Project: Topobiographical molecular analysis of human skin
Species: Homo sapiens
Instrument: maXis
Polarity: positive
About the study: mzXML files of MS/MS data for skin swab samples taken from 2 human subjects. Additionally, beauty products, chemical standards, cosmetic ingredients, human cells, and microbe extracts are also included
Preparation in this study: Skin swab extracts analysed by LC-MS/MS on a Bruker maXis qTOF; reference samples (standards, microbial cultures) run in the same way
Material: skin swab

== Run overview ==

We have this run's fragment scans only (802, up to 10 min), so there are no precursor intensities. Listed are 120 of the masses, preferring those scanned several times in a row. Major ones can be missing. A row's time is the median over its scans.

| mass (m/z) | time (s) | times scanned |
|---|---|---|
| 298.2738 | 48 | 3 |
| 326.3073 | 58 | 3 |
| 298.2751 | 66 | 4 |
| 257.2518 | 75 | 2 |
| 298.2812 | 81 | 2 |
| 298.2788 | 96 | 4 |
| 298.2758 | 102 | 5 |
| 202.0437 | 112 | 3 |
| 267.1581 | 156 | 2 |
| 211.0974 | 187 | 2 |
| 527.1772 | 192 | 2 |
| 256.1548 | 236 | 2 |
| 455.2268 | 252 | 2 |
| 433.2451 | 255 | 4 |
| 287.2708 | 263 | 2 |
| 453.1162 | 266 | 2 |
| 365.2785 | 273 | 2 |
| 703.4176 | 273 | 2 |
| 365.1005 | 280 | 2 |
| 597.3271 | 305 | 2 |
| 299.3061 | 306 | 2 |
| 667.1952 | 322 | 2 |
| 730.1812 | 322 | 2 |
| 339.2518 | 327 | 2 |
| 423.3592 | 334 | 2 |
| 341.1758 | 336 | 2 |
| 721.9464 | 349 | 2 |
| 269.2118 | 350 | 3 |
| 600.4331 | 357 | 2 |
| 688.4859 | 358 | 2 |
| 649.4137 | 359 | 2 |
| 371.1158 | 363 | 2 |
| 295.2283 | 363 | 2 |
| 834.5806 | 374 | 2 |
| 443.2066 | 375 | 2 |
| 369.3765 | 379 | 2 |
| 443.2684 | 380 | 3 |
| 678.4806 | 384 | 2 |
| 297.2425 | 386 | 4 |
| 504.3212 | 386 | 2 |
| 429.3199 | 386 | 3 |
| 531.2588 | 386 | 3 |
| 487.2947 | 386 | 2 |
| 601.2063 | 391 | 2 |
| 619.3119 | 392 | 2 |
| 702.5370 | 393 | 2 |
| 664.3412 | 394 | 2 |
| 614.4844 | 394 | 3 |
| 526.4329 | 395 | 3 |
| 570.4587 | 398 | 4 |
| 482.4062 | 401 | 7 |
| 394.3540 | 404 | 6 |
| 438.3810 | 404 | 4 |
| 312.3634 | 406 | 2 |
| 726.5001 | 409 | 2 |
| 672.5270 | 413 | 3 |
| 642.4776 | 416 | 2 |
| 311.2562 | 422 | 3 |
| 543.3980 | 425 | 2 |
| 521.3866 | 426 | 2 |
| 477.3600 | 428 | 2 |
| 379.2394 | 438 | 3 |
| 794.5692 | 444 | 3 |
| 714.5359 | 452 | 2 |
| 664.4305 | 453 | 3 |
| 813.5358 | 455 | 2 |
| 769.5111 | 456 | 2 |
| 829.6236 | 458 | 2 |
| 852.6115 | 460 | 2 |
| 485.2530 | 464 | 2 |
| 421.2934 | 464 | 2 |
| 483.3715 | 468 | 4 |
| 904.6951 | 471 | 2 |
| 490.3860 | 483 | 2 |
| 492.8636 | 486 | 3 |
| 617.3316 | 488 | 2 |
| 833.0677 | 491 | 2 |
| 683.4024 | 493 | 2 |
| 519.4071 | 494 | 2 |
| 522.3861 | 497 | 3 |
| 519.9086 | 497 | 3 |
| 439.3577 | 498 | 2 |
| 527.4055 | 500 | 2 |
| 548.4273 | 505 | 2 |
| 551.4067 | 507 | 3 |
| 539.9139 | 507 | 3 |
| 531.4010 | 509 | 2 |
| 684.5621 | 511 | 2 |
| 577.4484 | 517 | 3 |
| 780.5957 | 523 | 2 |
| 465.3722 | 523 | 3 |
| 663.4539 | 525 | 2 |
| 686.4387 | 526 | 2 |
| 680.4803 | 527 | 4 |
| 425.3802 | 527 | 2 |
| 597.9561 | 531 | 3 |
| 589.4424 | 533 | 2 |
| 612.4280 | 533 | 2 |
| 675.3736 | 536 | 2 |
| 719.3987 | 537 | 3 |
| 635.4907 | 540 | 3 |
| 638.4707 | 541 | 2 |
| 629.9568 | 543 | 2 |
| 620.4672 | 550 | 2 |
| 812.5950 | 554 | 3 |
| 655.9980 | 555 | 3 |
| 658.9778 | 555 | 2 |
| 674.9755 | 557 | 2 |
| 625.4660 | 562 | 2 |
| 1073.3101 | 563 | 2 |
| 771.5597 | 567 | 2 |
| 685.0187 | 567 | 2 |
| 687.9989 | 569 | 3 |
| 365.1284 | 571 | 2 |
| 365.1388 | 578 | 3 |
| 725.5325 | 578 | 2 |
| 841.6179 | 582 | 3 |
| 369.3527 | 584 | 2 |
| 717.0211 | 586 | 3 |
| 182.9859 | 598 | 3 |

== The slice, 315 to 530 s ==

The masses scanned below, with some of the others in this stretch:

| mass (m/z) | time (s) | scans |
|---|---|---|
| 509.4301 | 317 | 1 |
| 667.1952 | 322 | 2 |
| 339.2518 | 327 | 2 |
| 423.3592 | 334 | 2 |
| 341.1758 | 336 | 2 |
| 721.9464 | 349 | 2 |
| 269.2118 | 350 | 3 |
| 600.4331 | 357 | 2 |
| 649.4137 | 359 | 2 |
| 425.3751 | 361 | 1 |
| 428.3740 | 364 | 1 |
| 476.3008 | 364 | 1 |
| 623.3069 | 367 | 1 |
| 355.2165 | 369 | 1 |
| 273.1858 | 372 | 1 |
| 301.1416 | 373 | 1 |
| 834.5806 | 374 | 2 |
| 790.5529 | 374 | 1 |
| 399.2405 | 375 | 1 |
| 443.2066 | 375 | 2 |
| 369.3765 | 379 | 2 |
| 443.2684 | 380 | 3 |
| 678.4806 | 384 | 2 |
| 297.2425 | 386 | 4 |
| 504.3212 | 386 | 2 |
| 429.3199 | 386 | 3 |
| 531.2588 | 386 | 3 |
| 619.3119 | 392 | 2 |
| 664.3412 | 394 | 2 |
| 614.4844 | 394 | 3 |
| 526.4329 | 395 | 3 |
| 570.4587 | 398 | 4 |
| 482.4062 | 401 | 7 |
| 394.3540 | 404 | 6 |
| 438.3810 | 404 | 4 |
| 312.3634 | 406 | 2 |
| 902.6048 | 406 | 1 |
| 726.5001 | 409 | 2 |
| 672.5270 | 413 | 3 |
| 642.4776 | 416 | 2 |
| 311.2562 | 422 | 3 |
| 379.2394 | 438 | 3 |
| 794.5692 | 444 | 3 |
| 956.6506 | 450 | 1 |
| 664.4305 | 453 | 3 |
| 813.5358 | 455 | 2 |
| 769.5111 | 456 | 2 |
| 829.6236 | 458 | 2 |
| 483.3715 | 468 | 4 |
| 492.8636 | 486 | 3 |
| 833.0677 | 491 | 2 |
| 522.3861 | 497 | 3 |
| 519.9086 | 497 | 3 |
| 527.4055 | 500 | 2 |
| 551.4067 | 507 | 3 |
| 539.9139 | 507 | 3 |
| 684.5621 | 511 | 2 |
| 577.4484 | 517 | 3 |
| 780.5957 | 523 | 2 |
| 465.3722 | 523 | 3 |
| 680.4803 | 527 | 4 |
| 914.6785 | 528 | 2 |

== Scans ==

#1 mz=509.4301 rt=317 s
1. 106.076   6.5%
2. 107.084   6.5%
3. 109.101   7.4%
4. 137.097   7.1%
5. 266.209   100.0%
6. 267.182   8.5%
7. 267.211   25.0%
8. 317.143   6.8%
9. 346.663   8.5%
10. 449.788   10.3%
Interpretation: Ion formula probably C28H58N2NaO4+. Another ion of the same compound would help confirm this. Confidence 0.67.
Peaks:
137.097 = C9H13O+
109.101 = C8H13+

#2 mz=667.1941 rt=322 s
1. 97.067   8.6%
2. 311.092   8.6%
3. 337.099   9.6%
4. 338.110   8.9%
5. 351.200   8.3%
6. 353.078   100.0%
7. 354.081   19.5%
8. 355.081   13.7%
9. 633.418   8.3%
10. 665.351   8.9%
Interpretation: Ion formula probably C32H36NaO14+. This scan alone may not settle the call. Confidence 0.77.

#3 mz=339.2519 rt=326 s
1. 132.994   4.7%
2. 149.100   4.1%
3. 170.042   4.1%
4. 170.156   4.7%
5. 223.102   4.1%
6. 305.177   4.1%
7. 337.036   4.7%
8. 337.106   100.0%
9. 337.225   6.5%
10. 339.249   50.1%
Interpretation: Ion formula probably C18H36NaO4+. This scan alone may not settle the call. Some main peaks are unassigned, so the spectrum may be mixed.

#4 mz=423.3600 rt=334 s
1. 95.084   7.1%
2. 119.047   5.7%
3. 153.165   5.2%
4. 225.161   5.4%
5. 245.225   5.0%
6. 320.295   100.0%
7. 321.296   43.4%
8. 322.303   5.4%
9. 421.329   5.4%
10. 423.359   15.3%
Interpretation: [M+H]+ of C25H46N2O3; a weak lead is CCCCCC=CCC=CCCCCCCCC(=O)NCCC[N+](C)(C)CC(=O)[O-] or something close to it. Confidence 0.51.
Peaks:
423.359 = C25H47N2O3+ precursor
320.295 = C21H38NO+
245.225 = C18H29+
153.165 = C11H21+
119.047 = C8H7O+
95.084 = C7H11+

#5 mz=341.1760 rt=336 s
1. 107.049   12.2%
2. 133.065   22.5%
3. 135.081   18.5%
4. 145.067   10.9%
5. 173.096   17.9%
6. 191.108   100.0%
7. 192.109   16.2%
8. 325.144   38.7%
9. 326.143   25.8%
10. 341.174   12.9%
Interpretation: Tentatively Bisphenol A diglycidyl ether, CC(C)(c1ccc(OCC2CO2)cc1)c1ccc(OCC2CO2)cc1 (C21H24O4, [M+H]+). This scan alone may not settle the call. Confidence 0.69.
Peaks:
341.174 = C21H25O4+ precursor
325.144 = C20H21O4+ (loss of CH4)
191.108 = C12H15O2+
173.096 = C12H13O+
135.081 = C9H11O+
133.065 = C9H9O+
107.049 = C7H7O+
Structure candidates for C21H24O4 [M+H]+, most likely first:
Bisphenol A diglycidyl ether, CC(C)(c1ccc(OCC2CO2)cc1)c1ccc(OCC2CO2)cc1: 69%
CC(C)(c1ccc(OCC2CO2)cc1)c1ccc(C2COOC2)cc1: 3%
something else: 28%

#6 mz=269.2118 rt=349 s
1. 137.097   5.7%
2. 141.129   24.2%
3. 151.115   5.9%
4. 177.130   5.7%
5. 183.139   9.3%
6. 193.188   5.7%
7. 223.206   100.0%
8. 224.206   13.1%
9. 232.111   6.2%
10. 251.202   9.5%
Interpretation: Ion formula probably C16H29O3+. Confidence 0.84.
Peaks:
251.202 = C16H27O2+ (loss of H2O)
223.206 = C15H27O+ (loss of CH2O2)
137.097 = C9H13O+

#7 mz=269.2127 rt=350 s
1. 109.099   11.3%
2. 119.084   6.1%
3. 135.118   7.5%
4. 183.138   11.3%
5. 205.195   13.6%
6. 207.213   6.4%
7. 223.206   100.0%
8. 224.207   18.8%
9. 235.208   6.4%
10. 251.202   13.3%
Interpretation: Ion formula probably C16H29O3+. Confidence 0.81.
Peaks:
251.202 = C16H27O2+ (loss of H2O)
223.206 = C15H27O+ (loss of CH2O2)
205.195 = C15H25+ (loss of CH2O2 + H2O)
183.138 = C11H19O2+ (loss of C5H10O)
119.084 = C9H11+
109.099 = C8H13+

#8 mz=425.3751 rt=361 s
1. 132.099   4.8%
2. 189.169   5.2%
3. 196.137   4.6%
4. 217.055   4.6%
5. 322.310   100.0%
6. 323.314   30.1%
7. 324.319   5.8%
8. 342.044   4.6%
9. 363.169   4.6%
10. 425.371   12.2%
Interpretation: [M+H]+ of C25H48N2O3; a weak lead is CCCCCCCCC=CCCCCCCCC(=O)NCCC[N+](C)(C)CC(=O)[O-] or something close to it. Confidence 0.64.
Peaks:
425.371 = C25H49N2O3+ precursor
322.310 = C21H40NO+

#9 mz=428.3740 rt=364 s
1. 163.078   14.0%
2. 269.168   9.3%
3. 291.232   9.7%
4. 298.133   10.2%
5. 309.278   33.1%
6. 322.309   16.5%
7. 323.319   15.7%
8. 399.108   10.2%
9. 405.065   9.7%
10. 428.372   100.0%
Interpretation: Ion formula probably C25H50NO4+.

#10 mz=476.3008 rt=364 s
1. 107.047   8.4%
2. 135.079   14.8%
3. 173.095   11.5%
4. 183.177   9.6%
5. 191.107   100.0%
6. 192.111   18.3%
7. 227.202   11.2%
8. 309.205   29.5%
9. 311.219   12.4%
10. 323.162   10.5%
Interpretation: Ion formula probably C27H42NO6+. Confidence 0.76.
Peaks:
311.219 = C18H31O4+
309.205 = C18H29O4+
227.202 = C14H27O2+
191.107 = C12H15O2+
173.095 = C12H13O+
135.079 = C9H11O+
107.047 = C7H7O+
Structure candidates for C27H38O6 [M+NH4]+, most likely first:
CCCCOCCOCC(O)COc1ccc(C(C)(C)c2ccc(OCC3CO3)cc2)cc1: 14%
something else: 86%

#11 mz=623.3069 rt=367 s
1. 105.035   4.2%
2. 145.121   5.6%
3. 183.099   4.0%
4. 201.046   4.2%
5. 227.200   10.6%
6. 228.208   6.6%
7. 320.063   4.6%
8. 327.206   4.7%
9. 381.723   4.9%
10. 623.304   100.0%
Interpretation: [M+Na]+ of C30H48O12; a weak lead is (AA-BD)3 cyclic, O=C1CCCCC(=O)OCCCCOC(=O)CCCCC(=O)OCCCCOC(=O)CCCCC(=O)OCCCCO1 or something close to it. Another ion of the same compound would help confirm this. Confidence 0.57.
Peaks:
623.304 = C30H48NaO12+ precursor
227.200 = C14H27O2+
145.121 = C8H17O2+

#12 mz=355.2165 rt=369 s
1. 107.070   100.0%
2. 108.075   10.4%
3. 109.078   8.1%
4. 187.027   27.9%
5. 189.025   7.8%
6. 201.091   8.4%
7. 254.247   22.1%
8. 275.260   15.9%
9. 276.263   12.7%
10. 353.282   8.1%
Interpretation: [M+H]+ of C16H34O6S; a weak lead is 2-(2-dodecoxyethoxy)ethyl hydrogen sulfate, CCCCCCCCCCCCOCCOCCOS(=O)(=O)O or something close to it. Confidence 0.69. Class: Organic sulfuric acids and derivatives. This scan alone may not settle the call.
Peaks:
275.260 = C16H35O3+ (loss of SO3)
187.027 = C4H11O6S+
107.070 = C4H11O3+

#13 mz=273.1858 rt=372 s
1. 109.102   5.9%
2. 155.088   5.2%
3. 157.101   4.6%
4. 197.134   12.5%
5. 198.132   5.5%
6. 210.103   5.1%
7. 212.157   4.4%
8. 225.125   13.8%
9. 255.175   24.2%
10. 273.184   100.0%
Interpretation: Tentatively Galaxolidone, CC1COC(=O)c2cc3c(cc21)C(C)(C)C(C)C3(C)C (C18H24O2, [M+H]+). Confidence 0.52.
Peaks:
273.184 = C18H25O2+ precursor
255.175 = C18H23O+ (loss of H2O)
225.125 = C16H17O+
157.101 = C12H13+
109.102 = C8H13+
Structure candidates for C18H24O2 [M+H]+, most likely first:
Galaxolidone, CC1COC(=O)c2cc3c(cc21)C(C)(C)C(C)C3(C)C: 52%
something else: 48%

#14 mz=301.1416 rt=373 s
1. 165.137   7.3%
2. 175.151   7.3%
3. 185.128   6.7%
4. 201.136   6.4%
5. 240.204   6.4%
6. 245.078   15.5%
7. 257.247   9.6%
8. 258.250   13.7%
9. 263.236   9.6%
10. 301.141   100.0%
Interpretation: Ion formula probably C16H22NaO4+. This scan alone may not settle the call.

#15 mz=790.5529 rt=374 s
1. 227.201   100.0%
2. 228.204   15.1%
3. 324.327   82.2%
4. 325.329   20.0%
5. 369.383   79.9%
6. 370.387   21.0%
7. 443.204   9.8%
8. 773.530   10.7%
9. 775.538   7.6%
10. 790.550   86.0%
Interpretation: Ion formula probably C38H80NO15+. This scan alone may not settle the call. Confidence 0.86.
Peaks:
790.550 = C38H80NO15+ precursor
773.530 = C38H77O15+ (loss of NH3)
324.327 = C21H42NO+
227.201 = C14H27O2+

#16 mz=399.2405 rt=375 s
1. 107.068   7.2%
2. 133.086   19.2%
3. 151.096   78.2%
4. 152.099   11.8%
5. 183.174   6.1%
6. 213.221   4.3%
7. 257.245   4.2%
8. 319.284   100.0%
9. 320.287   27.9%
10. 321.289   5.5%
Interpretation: [M+H]+ of C18H38O7S; a weak lead is 2-[2-(2-dodecoxyethoxy)ethoxy]ethyl hydrogen sulfate, CCCCCCCCCCCCOCCOCCOCCOS(=O)(=O)O or something close to it. Confidence 0.54. Class: Organic sulfuric acids and derivatives.
Peaks:
319.284 = C18H39O4+ (loss of SO3)
257.245 = C16H33O2+
213.221 = C14H29O+
183.174 = C12H23O+
151.096 = C6H15O4+
133.086 = C6H13O3+
107.068 = C4H11O3+

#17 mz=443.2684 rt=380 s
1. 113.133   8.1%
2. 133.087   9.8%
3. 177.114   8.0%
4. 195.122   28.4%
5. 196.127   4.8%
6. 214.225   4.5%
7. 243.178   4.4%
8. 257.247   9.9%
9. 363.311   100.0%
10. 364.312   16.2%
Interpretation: [M+H]+ of C20H42O8S; a weak lead is CCCCCCCCCCCCOCCOCCOCCOCCOS(=O)(=O)O or something close to it. Confidence 0.55.
Peaks:
363.311 = C20H43O5+ (loss of SO3)
257.247 = C16H33O2+
243.178 = C14H27OS+
195.122 = C8H19O5+
133.087 = C6H13O3+
113.133 = C8H17+

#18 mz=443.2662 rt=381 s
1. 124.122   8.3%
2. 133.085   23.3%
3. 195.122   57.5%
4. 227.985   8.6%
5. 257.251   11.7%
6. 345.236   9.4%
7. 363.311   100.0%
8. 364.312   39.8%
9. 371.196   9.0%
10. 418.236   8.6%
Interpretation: [M+H]+ of C20H42O8S; a weak lead is CCCCCCCCCCCCOCCOCCOCCOCCOS(=O)(=O)O or something close to it. This scan alone may not settle the call. Confidence 0.53.
Peaks:
363.311 = C20H43O5+ (loss of SO3)
195.122 = C8H19O5+
133.085 = C6H13O3+

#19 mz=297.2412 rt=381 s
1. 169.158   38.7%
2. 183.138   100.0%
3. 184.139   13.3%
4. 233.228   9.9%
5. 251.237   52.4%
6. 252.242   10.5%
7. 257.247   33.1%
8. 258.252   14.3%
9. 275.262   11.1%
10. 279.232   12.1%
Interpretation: C18H33O3+; most likely C18H32O3 as [M+H]+. No structure assigned. Confidence 0.85.
Peaks:
279.232 = C18H31O2+ (loss of H2O)
251.237 = C17H31O+ (loss of CH2O2)
233.228 = C17H29+ (loss of CH2O2 + H2O)
183.138 = C11H19O2+
169.158 = C11H21O+

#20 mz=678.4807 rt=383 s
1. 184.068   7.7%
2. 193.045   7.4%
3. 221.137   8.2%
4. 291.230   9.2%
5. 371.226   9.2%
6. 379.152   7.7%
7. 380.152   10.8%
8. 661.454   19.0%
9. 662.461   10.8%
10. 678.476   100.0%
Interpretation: Ion formula probably C35H68NO11+. This scan alone may not settle the call. Confidence 0.74.
Peaks:
678.476 = C35H68NO11+ precursor
661.454 = C35H65O11+ (loss of NH3)
380.152 = C15H26NO10+
371.226 = C16H35O9+
291.230 = C19H31O2+
221.137 = C10H21O5+

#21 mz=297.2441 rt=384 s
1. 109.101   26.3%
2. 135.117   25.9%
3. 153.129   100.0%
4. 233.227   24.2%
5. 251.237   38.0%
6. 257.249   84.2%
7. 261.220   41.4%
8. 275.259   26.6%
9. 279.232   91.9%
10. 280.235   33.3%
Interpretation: C18H33O3+; most likely C18H32O3 as [M+H]+. No structure assigned. Confidence 0.75.
Peaks:
279.232 = C18H31O2+ (loss of H2O)
261.220 = C18H29O+ (loss of 2 H2O)
251.237 = C17H31O+ (loss of CH2O2)
233.227 = C17H29+ (loss of CH2O2 + H2O)
135.117 = C10H15+
109.101 = C8H13+

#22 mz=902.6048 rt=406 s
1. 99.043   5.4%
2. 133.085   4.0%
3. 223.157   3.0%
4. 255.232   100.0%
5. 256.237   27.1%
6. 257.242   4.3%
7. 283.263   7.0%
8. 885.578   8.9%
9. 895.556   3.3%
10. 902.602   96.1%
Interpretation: Ion formula probably C42H89NNaO17+. Another ion of the same compound would help confirm this. Confidence 0.56.
Peaks:
902.602 = C42H89NNaO17+ precursor
885.578 = C42H86NaO17+ (loss of NH3)
283.263 = C18H35O2+
255.232 = C16H31O2+
99.043 = C5H7O2+

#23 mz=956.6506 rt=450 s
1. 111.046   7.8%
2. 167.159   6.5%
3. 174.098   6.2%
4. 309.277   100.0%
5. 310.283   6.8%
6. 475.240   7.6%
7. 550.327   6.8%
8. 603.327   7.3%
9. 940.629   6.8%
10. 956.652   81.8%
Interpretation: Ion formula probably C50H96NNaO12P+. Another ion of the same compound would help confirm this. Confidence 0.65.

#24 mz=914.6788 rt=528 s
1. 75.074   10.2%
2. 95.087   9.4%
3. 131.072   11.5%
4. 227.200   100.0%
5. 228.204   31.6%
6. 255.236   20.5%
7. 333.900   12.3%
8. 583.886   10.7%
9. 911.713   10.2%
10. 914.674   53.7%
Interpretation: Ion formula probably C54H92NO10+. Another ion of the same compound would help confirm this. Confidence 0.81.
Peaks:
914.674 = C54H92NO10+ precursor
227.200 = C14H27O2+

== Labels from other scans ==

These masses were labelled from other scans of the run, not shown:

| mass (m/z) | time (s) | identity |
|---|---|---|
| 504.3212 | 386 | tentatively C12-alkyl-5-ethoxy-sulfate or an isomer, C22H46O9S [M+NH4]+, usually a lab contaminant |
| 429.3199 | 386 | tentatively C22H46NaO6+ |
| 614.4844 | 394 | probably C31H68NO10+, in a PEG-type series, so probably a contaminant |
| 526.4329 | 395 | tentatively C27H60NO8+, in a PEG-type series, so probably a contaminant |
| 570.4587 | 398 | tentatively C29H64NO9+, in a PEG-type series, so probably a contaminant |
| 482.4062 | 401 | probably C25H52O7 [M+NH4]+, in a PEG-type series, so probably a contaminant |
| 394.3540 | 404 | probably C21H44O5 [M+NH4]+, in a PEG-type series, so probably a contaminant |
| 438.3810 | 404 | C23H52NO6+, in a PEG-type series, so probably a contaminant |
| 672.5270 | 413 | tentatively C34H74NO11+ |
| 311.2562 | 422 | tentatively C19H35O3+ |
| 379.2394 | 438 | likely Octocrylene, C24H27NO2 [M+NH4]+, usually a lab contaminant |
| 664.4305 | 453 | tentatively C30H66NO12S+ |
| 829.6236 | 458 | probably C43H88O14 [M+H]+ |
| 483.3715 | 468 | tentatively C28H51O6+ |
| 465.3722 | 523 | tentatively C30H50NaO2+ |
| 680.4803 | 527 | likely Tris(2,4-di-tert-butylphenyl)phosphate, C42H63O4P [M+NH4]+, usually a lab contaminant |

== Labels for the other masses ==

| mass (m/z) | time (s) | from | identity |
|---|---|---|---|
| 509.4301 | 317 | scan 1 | tentatively C28H58N2NaO4+ |
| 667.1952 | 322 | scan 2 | tentatively C32H36NaO14+ |
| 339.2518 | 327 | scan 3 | tentatively C18H36NaO4+ (the spectrum may be mixed) |
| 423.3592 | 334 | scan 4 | tentatively CCCCCC=CCC=CCCCCCCCC(=O)NCCC[N+](C)(C)CC(=O)[O-] or an isomer, C25H46N2O3 [M+H]+ |
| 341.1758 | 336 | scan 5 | tentatively Bisphenol A diglycidyl ether, C21H24O4 [M+H]+, usually a lab contaminant |
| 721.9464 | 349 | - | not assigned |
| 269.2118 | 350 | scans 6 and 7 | tentatively C16H29O3+ |
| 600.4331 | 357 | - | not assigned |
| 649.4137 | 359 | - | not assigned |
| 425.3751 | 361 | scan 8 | tentatively CCCCCCCCC=CCCCCCCCC(=O)NCCC[N+](C)(C)CC(=O)[O-] or an isomer, C25H48N2O3 [M+H]+, usually a lab contaminant |
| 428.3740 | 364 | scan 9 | tentatively C25H50NO4+ |
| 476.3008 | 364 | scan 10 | tentatively C27H42NO6+ |
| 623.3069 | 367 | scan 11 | tentatively (AA-BD)3 cyclic or an isomer, C30H48O12 [M+Na]+, usually a lab contaminant |
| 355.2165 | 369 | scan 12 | tentatively 2-(2-dodecoxyethoxy)ethyl hydrogen sulfate or an isomer, C16H34O6S [M+H]+, usually a lab contaminant |
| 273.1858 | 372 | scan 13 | tentatively Galaxolidone, C18H24O2 [M+H]+, usually a lab contaminant |
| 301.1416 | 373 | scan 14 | tentatively C16H22NaO4+ |
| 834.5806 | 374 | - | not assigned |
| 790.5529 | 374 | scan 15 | tentatively C38H80NO15+ |
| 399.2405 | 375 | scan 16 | tentatively 2-[2-(2-dodecoxyethoxy)ethoxy]ethyl hydrogen sulfate or an isomer, C18H38O7S [M+H]+, usually a lab contaminant |
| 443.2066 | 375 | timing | probably [M+2Na-H]+ of the molecule that gives 399.2405 (C18H38O7S), usually a lab contaminant |
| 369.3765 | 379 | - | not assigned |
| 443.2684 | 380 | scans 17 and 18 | tentatively CCCCCCCCCCCCOCCOCCOCCOCCOS(=O)(=O)O or an isomer, C20H42O8S [M+H]+, usually a lab contaminant |
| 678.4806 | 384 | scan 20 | tentatively C35H68NO11+ |
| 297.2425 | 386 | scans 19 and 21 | probably C18H32O3 [M+H]+ |
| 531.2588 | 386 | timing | probably [M+2Na-H]+ of the molecule that gives 504.3212 (tentatively C12-alkyl-5-ethoxy-sulfate or an isomer), usually a lab contaminant |
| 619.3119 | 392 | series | likely an ethoxylated polymer, one of a series 44.026 Da apart in neutral mass |
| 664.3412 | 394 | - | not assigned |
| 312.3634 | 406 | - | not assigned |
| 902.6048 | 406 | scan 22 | tentatively C42H89NNaO17+ |
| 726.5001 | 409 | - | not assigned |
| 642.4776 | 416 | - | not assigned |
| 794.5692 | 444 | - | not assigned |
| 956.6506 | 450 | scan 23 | tentatively C50H96NNaO12P+ |
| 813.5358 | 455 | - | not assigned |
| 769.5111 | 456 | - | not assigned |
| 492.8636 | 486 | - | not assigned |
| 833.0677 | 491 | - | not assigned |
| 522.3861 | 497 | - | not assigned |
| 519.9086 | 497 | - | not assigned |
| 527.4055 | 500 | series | likely an ethoxylated polymer, one of a series 44.026 Da apart in neutral mass |
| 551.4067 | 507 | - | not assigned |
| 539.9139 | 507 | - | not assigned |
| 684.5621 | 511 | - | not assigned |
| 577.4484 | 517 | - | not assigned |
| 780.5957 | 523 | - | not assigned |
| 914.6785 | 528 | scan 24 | tentatively C54H92NO10+ |

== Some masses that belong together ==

- At 375 s, 2 masses probably come from one molecule, tentatively 2-[2-(2-dodecoxyethoxy)ethoxy]ethyl hydrogen sulfate or an isomer (C18H38O7S), usually a lab contaminant: 399.2405 [M+H]+ and 443.2066 [M+2Na-H]+.
- At 386 s, 2 masses probably come from one molecule, tentatively C12-alkyl-5-ethoxy-sulfate or an isomer (C22H46O9S), usually a lab contaminant: 504.3212 [M+NH4]+ and 531.2588 [M+2Na-H]+.